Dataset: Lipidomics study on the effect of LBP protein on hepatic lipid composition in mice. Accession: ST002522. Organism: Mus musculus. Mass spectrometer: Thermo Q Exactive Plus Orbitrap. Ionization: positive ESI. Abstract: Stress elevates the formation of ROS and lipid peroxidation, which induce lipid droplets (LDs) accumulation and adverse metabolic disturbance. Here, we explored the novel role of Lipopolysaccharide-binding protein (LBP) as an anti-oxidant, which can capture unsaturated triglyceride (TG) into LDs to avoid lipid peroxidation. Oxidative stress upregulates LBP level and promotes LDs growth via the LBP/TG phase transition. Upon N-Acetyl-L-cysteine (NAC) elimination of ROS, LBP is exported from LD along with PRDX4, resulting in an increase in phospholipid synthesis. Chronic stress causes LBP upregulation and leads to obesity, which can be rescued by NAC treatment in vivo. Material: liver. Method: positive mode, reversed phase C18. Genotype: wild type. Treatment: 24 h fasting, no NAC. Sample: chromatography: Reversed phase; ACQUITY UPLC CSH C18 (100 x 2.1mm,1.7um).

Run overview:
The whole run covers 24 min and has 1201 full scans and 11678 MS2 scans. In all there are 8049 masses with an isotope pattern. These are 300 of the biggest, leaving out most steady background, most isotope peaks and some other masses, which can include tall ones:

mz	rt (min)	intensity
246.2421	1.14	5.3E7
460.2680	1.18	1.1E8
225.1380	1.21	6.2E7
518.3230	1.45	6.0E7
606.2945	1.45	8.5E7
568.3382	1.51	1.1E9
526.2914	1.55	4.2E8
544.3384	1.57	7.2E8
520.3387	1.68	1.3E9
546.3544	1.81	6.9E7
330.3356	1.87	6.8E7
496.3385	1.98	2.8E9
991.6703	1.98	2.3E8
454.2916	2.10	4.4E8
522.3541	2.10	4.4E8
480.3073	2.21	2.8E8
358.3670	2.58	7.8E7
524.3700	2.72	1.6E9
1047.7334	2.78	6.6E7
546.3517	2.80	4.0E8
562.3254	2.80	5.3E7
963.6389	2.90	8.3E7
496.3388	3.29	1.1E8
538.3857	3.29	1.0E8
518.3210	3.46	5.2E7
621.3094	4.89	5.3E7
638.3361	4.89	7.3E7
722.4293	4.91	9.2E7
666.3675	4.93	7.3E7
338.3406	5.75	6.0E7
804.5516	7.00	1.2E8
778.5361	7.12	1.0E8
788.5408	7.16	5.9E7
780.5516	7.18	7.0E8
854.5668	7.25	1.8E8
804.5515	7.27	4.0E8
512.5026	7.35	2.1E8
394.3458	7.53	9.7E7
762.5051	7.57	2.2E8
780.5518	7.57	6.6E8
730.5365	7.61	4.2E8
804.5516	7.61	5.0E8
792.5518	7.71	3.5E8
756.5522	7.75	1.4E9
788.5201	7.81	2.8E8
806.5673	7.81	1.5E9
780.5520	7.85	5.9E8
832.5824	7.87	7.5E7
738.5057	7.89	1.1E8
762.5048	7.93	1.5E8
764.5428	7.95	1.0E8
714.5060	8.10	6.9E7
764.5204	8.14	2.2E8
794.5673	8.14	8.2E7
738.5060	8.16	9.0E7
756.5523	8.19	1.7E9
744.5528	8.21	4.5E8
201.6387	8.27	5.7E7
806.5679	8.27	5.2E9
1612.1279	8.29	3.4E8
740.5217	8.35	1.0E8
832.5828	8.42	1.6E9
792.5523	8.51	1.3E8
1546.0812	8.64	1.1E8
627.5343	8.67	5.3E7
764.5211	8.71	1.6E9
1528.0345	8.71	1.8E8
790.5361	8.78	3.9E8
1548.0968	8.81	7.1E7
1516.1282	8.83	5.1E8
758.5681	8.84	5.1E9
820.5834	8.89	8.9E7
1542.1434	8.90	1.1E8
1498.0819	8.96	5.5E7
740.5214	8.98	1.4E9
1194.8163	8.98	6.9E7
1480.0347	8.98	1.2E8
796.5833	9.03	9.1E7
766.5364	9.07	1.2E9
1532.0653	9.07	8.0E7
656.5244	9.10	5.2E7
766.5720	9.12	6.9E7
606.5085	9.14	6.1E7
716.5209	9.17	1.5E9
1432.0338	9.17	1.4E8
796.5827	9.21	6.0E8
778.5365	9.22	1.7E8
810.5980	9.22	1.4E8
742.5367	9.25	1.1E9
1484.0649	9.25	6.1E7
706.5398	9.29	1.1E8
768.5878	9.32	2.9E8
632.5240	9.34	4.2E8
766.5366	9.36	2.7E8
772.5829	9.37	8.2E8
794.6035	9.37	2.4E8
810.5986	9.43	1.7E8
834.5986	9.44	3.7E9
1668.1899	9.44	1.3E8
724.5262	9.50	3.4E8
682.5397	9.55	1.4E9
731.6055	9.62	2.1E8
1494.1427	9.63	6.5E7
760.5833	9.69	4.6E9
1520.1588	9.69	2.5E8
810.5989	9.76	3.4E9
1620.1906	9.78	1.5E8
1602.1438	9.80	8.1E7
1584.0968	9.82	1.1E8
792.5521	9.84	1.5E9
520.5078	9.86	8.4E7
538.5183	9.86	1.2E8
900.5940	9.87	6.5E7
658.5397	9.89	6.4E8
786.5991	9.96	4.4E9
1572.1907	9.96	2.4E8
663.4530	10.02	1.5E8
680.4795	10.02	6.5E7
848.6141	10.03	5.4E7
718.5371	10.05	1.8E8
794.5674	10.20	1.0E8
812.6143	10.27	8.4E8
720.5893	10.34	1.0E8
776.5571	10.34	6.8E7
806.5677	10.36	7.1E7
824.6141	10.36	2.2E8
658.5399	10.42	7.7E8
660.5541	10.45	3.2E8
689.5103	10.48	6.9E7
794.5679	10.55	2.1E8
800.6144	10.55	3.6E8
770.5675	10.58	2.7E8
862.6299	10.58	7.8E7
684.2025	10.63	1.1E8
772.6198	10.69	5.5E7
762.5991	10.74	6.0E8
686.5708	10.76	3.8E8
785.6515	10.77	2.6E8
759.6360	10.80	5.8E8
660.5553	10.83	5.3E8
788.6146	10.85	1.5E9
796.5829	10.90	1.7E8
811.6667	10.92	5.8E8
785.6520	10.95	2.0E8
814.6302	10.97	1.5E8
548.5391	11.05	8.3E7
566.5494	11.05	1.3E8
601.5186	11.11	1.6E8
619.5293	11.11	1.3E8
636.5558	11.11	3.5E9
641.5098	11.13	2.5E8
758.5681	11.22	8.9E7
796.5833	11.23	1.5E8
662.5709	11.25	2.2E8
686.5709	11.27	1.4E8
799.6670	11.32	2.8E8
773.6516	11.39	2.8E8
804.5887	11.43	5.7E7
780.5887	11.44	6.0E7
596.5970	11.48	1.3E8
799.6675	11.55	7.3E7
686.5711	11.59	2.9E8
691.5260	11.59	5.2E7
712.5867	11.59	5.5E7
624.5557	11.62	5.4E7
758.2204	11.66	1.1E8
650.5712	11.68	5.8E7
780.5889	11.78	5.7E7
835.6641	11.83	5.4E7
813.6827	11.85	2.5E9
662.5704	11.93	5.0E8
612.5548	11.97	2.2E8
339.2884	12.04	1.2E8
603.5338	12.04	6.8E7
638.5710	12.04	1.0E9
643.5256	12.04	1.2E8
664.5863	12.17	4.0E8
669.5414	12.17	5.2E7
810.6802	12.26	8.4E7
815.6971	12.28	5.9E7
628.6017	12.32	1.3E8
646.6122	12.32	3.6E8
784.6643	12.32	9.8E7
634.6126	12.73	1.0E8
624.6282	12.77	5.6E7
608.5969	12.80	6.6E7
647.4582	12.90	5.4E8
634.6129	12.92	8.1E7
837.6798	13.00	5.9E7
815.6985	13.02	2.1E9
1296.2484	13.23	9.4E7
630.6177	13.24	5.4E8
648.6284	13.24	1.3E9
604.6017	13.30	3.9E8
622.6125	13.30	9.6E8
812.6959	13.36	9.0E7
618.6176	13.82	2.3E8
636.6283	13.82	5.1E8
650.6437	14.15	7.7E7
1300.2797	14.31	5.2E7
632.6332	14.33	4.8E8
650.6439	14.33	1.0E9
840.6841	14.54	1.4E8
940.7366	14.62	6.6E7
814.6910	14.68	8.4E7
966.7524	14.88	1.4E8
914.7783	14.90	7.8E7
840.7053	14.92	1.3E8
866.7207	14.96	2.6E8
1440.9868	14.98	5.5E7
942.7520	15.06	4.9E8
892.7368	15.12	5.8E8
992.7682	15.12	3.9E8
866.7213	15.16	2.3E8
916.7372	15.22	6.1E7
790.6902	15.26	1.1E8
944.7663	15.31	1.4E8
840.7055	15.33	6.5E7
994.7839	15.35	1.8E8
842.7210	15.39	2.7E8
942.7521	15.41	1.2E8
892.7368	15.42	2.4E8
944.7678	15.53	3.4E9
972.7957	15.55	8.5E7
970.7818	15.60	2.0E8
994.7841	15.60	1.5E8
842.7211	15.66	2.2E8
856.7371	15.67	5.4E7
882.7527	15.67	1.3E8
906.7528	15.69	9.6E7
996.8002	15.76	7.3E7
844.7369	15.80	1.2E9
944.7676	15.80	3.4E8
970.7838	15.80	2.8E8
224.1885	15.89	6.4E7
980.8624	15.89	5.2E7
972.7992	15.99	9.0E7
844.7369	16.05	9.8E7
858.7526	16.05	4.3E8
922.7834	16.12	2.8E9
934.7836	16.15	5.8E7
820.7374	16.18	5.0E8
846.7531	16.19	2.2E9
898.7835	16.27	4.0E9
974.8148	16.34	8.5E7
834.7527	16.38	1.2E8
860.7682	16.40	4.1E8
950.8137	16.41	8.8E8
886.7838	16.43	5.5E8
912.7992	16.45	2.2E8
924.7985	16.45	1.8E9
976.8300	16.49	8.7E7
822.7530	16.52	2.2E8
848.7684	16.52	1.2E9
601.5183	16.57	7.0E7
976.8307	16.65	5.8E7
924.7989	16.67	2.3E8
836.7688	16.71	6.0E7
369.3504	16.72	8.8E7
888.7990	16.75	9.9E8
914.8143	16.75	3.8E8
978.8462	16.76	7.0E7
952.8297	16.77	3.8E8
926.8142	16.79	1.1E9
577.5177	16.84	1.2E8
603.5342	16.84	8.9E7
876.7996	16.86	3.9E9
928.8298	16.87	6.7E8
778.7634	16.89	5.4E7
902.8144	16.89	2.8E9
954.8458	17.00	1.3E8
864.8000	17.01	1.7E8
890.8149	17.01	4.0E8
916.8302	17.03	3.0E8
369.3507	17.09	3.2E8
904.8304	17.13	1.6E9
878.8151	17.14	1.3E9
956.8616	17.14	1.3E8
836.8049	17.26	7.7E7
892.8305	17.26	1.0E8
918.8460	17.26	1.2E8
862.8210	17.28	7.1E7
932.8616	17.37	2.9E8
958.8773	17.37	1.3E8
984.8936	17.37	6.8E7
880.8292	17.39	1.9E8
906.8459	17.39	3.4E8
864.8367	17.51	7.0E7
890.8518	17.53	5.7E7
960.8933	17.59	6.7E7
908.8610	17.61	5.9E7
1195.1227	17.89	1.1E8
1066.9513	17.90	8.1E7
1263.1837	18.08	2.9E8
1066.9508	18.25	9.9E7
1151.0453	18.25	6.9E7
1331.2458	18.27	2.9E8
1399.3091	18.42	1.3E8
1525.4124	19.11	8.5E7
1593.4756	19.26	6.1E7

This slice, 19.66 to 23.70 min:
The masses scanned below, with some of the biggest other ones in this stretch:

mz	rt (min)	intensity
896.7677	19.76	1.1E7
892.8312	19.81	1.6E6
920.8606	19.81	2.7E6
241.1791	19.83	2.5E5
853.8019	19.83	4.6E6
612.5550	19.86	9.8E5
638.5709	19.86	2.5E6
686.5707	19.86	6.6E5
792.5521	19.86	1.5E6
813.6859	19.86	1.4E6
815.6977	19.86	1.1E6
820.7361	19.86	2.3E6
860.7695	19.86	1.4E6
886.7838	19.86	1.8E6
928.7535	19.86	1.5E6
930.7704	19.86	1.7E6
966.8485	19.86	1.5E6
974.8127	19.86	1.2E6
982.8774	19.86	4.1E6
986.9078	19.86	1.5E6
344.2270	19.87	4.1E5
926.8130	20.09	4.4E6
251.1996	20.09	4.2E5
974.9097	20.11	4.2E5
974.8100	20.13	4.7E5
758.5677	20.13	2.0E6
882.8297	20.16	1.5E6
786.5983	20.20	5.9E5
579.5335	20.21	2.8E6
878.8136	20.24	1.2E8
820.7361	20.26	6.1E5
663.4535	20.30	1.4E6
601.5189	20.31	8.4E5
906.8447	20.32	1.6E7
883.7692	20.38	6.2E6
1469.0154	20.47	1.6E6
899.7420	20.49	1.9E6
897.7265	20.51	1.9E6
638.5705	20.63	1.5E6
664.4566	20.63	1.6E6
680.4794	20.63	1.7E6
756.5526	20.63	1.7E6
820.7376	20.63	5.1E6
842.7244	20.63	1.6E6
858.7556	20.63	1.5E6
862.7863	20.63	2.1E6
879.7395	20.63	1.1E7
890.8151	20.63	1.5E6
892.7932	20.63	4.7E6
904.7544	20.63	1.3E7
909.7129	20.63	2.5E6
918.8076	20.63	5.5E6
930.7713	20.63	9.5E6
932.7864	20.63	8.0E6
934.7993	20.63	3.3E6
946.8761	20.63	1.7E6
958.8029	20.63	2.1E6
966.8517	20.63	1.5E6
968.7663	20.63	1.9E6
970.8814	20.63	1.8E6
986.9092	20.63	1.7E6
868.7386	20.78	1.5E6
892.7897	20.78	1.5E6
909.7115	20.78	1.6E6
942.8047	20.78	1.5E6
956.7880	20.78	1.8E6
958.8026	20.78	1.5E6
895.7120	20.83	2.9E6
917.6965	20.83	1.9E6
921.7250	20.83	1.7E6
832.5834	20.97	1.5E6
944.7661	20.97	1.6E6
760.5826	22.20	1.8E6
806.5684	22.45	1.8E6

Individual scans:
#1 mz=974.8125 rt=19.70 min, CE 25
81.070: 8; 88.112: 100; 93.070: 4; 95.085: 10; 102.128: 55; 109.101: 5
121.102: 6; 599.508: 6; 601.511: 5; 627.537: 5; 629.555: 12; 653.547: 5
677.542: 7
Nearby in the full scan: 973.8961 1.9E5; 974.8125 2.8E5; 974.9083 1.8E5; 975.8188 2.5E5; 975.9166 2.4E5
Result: The ion is C61H109NNaO6+. This ion alone may not settle the call.
Peaks:
653.547 C41H74NaO4+
629.555 C42H72NNaO+•
627.537 C41H71O4+
121.102 C9H13+
109.101 C8H13+
102.128 C6H16N+
95.085 C7H11+
93.070 C7H9+
88.112 C5H14N+
81.070 C6H9+

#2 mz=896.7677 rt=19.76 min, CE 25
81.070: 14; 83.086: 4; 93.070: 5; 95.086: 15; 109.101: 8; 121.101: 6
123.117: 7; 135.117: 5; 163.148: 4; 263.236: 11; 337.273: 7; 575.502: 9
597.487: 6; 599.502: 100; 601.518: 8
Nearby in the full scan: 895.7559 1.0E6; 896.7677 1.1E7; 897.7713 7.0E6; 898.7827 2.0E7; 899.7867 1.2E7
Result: Ion formula probably C57H102NO6+.
Peaks:
601.518 C39H69O4+
599.502 C39H67O4+
597.487 C39H65O4+
575.502 C37H67O4+
263.236 C18H31O+
163.148 C12H19+
135.117 C10H15+
123.117 C9H15+
121.101 C9H13+
109.101 C8H13+
95.086 C7H11+
93.070 C7H9+
83.086 C6H11+
81.070 C6H9+

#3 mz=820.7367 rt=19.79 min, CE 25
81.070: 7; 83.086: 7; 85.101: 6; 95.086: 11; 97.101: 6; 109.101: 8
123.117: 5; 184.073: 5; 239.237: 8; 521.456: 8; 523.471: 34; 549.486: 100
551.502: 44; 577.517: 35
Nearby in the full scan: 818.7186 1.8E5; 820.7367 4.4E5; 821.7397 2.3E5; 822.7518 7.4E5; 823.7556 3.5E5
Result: Ion formula probably C51H98NO6+.
Peaks:
577.517 C37H69O4+
551.502 C35H67O4+
549.486 C35H65O4+
523.471 C33H63O4+
521.456 C33H61O4+
239.237 C16H31O+
123.117 C9H15+
109.101 C8H13+
97.101 C7H13+
95.086 C7H11+
85.101 C6H13+
83.086 C6H11+
81.070 C6H9+

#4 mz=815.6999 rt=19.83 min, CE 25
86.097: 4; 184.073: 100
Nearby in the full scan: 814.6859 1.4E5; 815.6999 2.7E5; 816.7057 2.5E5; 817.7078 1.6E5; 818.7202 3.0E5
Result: Lipid: SM 42:1;O2 (C47H95N2O6P, [M+H]+). Sum composition; the individual chains are not resolved.
Peaks:
184.073 C5H15NO4P+
86.097 C5H12N+

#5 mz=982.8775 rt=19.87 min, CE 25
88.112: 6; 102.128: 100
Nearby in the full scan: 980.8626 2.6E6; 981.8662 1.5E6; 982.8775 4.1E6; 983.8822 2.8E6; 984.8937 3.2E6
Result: Ion formula probably C61H117NNaO6+. This ion alone may not settle the call.
Peaks:
102.128 C6H16N+
88.112 C5H14N+

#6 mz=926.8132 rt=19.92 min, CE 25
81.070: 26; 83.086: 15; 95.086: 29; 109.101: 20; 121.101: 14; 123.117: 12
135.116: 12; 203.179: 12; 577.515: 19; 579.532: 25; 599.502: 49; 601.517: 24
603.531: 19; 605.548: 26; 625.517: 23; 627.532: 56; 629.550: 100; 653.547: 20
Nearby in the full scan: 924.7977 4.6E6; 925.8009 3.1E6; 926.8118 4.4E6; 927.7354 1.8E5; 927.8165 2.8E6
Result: The ion is C57H109NNaO6+. This ion alone may not settle the call.
Peaks:
653.547 C41H74NaO4+
627.532 C39H72NaO4+
625.517 C39H70NaO4+
605.548 C37H74NaO4+
603.531 C37H72NaO4+
601.517 C37H70NaO4+
599.502 C37H68NaO4+
579.532 C35H72NaO4+
577.515 C35H70NaO4+
203.179 C15H23+
135.116 C10H15+
123.117 C9H15+
121.101 C9H13+
109.101 C8H13+
95.086 C7H11+
83.086 C6H11+
81.070 C6H9+

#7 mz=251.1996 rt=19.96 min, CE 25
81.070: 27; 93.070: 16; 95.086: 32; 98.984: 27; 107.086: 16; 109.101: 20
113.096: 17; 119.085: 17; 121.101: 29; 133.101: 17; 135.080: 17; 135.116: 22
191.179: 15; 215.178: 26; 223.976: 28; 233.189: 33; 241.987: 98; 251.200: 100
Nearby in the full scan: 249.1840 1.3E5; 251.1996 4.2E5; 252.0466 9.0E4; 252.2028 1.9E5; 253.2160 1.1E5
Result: Mass differences fit H2O to 233.189, 2 H2O to 215.178, C2H4O2 to 191.179. Low-mass fragments fit 133.101 C10H13+, 121.101 C9H13+, 119.085 C9H11+, 109.101 C8H13+, 107.086 C8H11+, 95.086 C7H11+, 93.070 C7H9+, 81.070 C6H9+.

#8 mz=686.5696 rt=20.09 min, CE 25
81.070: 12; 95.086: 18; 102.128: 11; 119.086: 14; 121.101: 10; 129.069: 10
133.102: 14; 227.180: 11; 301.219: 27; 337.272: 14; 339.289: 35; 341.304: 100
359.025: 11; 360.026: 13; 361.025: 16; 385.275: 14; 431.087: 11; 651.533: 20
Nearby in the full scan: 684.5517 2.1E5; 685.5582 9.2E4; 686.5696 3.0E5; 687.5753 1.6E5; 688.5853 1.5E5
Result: The ion is C43H76NO5+.

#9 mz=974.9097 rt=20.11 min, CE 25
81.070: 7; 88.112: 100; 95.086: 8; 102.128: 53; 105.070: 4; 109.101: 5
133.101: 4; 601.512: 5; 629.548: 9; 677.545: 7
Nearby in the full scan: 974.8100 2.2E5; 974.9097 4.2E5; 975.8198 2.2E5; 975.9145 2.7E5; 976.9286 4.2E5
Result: Ion formula probably C62H120NO6+. Likely class: Glycerolipids.
Peaks:
133.101 C10H13+
109.101 C8H13+
105.070 C8H9+
95.086 C7H11+
81.070 C6H9+

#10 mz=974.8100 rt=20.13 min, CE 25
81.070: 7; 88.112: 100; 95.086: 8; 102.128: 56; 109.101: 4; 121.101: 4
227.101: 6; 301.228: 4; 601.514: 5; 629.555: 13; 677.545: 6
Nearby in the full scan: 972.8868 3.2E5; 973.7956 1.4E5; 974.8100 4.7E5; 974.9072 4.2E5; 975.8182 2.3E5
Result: Ion formula probably C61H109NNaO6+. This ion alone may not settle the call.
Peaks:
629.555 C42H72NNaO+•
121.101 C9H13+
109.101 C8H13+
102.128 C6H16N+
95.086 C7H11+
88.112 C5H14N+
81.070 C6H9+

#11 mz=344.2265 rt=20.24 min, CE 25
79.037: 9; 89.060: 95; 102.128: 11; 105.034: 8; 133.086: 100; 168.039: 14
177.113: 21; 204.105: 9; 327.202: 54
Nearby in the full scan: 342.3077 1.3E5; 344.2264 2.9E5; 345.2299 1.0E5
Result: heptaethylene glycol, OCCOCCOCCOCCOCCOCCOCCO or a close isomer (C14H30O8, [M+NH4]+). Likely class: Organooxygen compounds.
Possible structures for C14H30O8 [M+NH4]+ (probability):
47% heptaethylene glycol, OCCOCCOCCOCCOCCOCCOCCO
53% other
Peaks:
327.202 C14H31O8+ (loss of NH3)
177.113 C8H17O4+
133.086 C6H13O3+
105.034 C7H5O+
89.060 C4H9O2+

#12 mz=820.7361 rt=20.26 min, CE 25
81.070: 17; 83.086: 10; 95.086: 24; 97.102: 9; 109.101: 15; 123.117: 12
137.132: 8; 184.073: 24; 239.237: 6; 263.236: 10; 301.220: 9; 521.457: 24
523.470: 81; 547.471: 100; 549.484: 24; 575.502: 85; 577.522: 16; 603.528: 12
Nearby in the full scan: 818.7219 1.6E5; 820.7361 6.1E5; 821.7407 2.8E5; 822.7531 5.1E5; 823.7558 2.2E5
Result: [M+NH4]+ of TG 48:2, C51H94O6 (rule-based lipid annotation). Sum composition; the individual chains are not resolved.
Peaks:
577.522 C37H69O4+
575.502 C37H67O4+
547.471 C35H63O4+
521.457 C33H61O4+
263.236 C18H31O+
239.237 C16H31O+
137.132 C10H17+
123.117 C9H15+
109.101 C8H13+
97.102 C7H13+
95.086 C7H11+
83.086 C6H11+
81.070 C6H9+

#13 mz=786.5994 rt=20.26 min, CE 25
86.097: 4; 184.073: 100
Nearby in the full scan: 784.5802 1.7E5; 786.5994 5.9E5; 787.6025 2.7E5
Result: [M+H]+ of PC 36:2, C44H84NO8P (rule-based lipid annotation). Sum composition; the individual chains are not resolved.
Peaks:
184.073 C5H15NO4P+
86.097 C5H12N+

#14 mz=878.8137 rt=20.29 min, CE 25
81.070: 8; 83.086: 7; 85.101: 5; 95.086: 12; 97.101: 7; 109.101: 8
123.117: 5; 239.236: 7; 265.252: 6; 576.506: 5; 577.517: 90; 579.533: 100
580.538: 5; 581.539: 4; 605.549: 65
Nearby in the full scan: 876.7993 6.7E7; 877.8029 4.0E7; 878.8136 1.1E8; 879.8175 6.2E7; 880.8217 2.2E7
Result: Lipid: TG 52:1 (C55H104O6, [M+NH4]+).
Peaks:
605.549 C39H73O4+
579.533 C37H71O4+
239.236 C16H31O+
123.117 C9H15+
109.101 C8H13+
97.101 C7H13+
95.086 C7H11+
85.101 C6H13+
83.086 C6H11+
81.070 C6H9+

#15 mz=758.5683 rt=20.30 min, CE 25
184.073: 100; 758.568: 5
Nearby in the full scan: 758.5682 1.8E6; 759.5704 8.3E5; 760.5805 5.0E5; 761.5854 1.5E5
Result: Lipid PC 34:2 (C42H80NO8P, [M+H]+); chains and positions are not fixed.
Peaks:
758.568 C42H81NO8P+ precursor
184.073 C5H15NO4P+

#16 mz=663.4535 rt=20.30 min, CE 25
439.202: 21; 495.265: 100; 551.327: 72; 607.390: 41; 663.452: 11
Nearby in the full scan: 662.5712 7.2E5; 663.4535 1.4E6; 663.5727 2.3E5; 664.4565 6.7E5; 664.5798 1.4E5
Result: Tris(2,4-di-tert-butylphenyl)phosphate, C42H63O4P, [M+H]+, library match (level 2). SMILES CC(C)(C)c1cc(C(C)(C)C)ccc1OP(=O)(Oc1ccc(C(C)(C)C)cc1C(C)(C)C)Oc1ccc(C(C)(C)C)cc1C(C)(C)C. Class: Organic phosphoric acids and derivatives.
Peaks:
663.452 C42H64O4P+ precursor
607.390 C38H56O4P+ (loss of C4H8)
551.327 C34H48O4P+
495.265 C30H40O4P+
439.202 C26H32O4P+

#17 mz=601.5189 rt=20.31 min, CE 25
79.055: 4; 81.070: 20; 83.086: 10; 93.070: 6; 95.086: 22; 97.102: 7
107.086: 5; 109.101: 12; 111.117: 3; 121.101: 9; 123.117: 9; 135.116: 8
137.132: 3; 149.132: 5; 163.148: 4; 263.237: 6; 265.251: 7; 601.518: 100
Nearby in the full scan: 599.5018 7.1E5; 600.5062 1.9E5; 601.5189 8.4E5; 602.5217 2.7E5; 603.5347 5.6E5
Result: C39H69O4+; most likely C39H70O5 as [M+H-H2O]+. No structure assigned. Likely class: Glycerolipids.
Peaks:
601.518 C39H69O4+ precursor
263.237 C18H31O+
163.148 C12H19+
149.132 C11H17+
137.132 C10H17+
135.116 C10H15+
123.117 C9H15+
121.101 C9H13+
111.117 C8H15+
109.101 C8H13+
107.086 C8H11+
97.102 C7H13+
95.086 C7H11+
93.070 C7H9+
83.086 C6H11+
81.070 C6H9+
79.055 C6H7+

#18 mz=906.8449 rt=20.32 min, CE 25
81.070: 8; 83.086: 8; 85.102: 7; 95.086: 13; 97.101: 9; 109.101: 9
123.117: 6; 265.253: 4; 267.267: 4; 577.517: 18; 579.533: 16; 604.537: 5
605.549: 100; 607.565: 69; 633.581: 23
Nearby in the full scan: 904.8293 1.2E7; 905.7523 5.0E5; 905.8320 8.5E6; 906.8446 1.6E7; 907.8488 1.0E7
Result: [M+NH4]+ of TG 54:1, C57H108O6 (rule-based lipid annotation). Only the total of carbons and double bonds is known.
Peaks:
633.581 C41H77O4+
607.565 C39H75O4+
605.549 C39H73O4+
265.253 C18H33O+
123.117 C9H15+
109.101 C8H13+
97.101 C7H13+
95.086 C7H11+
85.102 C6H13+
83.086 C6H11+
81.070 C6H9+

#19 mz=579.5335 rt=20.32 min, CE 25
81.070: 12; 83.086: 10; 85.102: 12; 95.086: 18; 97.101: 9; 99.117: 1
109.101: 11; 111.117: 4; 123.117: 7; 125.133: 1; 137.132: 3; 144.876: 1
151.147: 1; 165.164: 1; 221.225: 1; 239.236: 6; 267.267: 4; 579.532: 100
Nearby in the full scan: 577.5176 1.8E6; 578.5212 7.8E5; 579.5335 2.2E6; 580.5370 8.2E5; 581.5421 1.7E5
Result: The ion is C37H71O4+. Likely class: Glycerolipids.
Peaks:
579.532 C37H71O4+ precursor
267.267 C18H35O+
239.236 C16H31O+
165.164 C12H21+
137.132 C10H17+
125.133 C9H17+
123.117 C9H15+
111.117 C8H15+
109.101 C8H13+
99.117 C7H15+
97.101 C7H13+
95.086 C7H11+
85.102 C6H13+
83.086 C6H11+
81.070 C6H9+

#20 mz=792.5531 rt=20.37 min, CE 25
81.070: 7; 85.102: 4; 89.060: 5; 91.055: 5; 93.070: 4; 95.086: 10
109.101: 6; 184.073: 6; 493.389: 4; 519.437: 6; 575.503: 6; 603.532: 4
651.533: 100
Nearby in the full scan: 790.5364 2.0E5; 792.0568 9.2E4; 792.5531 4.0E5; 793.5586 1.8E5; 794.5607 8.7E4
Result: The ion is C45H79NO8P+.

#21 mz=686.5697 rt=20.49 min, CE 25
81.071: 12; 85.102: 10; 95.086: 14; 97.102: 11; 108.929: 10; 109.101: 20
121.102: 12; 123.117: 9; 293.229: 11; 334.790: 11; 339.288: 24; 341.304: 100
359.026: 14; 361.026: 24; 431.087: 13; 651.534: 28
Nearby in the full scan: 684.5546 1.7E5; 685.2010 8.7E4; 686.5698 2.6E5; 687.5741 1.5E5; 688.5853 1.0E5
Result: The ion is C43H76NO5+.

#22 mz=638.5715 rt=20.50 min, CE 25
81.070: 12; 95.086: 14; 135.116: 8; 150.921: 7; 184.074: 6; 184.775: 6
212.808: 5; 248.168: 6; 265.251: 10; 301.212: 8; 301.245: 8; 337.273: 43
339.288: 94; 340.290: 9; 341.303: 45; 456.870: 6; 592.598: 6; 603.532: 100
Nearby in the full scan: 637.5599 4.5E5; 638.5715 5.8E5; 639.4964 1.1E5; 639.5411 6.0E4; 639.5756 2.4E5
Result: DG 36:2, C39H72O5, [M+NH4]+; diacylglycerol by its class-specific fragments.
Peaks:
135.116 C10H15+
95.086 C7H11+
81.070 C6H9+

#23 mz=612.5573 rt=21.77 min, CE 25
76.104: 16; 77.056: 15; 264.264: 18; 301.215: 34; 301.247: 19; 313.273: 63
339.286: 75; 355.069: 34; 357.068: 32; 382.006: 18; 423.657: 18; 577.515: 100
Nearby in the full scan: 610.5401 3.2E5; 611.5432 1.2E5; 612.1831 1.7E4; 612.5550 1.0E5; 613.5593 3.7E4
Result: The ion is C37H74NO5+. A better scan would help confirm this.

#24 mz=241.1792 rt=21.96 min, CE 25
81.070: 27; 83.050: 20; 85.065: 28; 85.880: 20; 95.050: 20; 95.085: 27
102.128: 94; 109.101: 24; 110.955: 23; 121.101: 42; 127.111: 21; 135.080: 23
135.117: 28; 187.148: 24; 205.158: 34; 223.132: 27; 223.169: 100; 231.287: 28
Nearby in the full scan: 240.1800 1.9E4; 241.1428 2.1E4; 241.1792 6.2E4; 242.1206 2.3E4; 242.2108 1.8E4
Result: The ion is C14H25O3+.
Peaks:
223.169 C14H23O2+ (loss of H2O)
205.158 C14H21O+ (loss of 2 H2O)
187.148 C14H19+ (loss of 3 H2O)
135.117 C10H15+
127.111 C8H15O+
121.101 C9H13+
109.101 C8H13+
95.085 C7H11+
95.050 C6H7O+
85.065 C5H9O+
83.050 C5H7O+
81.070 C6H9+

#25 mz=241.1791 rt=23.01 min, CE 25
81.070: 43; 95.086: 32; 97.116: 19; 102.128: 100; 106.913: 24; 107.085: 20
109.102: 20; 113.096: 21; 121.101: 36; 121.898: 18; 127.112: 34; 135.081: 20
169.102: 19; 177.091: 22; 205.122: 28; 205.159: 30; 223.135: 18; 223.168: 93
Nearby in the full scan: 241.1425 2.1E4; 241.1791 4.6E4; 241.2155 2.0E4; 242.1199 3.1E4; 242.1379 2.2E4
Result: Ion formula probably C14H25O3+. This ion alone may not settle the call. The spectrum may be mixed.

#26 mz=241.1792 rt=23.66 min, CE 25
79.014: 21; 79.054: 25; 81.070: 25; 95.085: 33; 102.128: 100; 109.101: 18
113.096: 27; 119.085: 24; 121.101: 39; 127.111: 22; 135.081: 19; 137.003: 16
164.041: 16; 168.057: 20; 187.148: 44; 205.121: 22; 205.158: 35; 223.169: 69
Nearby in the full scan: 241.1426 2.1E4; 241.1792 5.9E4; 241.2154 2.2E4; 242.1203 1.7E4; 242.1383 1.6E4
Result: The ion is C14H25O3+. The spectrum may be mixed.
Peaks:
223.169 C14H23O2+ (loss of H2O)
187.148 C14H19+ (loss of 3 H2O)
127.111 C8H15O+
121.101 C9H13+
119.085 C9H11+
113.096 C7H13O+
109.101 C8H13+
95.085 C7H11+
81.070 C6H9+
79.054 C6H7+

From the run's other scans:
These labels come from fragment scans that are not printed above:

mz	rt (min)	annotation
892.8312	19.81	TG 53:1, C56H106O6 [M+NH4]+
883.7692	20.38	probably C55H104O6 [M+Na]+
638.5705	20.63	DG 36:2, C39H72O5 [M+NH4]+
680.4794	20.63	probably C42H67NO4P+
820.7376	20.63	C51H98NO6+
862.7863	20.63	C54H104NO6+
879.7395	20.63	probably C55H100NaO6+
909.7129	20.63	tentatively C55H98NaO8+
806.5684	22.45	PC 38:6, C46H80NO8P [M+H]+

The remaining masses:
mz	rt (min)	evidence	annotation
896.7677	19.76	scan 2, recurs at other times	tentatively C57H102NO6+ (perhaps background, or a peak's tail)
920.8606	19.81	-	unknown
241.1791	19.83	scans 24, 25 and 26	C14H25O3+
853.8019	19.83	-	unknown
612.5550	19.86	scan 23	probably C37H74NO5+
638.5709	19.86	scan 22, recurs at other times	DG 36:2, C39H72O5 [M+NH4]+ (perhaps background, or a peak's tail)
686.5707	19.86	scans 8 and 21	probably C43H76NO5+
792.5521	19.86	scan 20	probably C45H79NO8P+
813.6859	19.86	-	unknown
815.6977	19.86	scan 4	SM 42:1;O2, C47H95N2O6P [M+H]+
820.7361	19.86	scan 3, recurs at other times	tentatively C51H98NO6+ (perhaps background, or a peak's tail)
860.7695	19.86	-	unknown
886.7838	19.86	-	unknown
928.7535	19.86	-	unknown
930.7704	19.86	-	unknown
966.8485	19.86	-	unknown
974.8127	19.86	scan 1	probably C61H109NNaO6+
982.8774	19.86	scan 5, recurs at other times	tentatively C61H117NNaO6+ (perhaps background, or a peak's tail)
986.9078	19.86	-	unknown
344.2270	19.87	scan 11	heptaethylene glycol or an isomer, C14H30O8 [M+NH4]+, usually a lab contaminant
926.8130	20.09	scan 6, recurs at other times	probably C57H109NNaO6+ (perhaps background, or a peak's tail)
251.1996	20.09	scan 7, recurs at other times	unknown (perhaps background, or a peak's tail)
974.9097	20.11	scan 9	tentatively C62H120NO6+
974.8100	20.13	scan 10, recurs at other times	tentatively C61H109NNaO6+ (perhaps background, or a peak's tail)
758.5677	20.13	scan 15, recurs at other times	PC 34:2, C42H80NO8P [M+H]+ (perhaps background, or a peak's tail)
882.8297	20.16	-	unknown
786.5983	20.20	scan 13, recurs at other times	PC 36:2, C44H84NO8P [M+H]+ (perhaps background, or a peak's tail)
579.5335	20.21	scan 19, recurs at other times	C37H71O4+ (perhaps background, or a peak's tail)
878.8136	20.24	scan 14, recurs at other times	TG 52:1, C55H104O6 [M+NH4]+ (perhaps background, or a peak's tail)
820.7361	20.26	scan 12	TG 48:2, C51H94O6 [M+NH4]+
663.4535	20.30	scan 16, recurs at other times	putatively Tris(2,4-di-tert-butylphenyl)phosphate, C42H63O4P [M+H]+, usually a lab contaminant (perhaps background, or a peak's tail)
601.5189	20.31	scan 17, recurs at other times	probably C39H70O5 [M+H-H2O]+ (perhaps background, or a peak's tail)
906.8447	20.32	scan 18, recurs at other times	TG 54:1, C57H108O6 [M+NH4]+ (perhaps background, or a peak's tail)
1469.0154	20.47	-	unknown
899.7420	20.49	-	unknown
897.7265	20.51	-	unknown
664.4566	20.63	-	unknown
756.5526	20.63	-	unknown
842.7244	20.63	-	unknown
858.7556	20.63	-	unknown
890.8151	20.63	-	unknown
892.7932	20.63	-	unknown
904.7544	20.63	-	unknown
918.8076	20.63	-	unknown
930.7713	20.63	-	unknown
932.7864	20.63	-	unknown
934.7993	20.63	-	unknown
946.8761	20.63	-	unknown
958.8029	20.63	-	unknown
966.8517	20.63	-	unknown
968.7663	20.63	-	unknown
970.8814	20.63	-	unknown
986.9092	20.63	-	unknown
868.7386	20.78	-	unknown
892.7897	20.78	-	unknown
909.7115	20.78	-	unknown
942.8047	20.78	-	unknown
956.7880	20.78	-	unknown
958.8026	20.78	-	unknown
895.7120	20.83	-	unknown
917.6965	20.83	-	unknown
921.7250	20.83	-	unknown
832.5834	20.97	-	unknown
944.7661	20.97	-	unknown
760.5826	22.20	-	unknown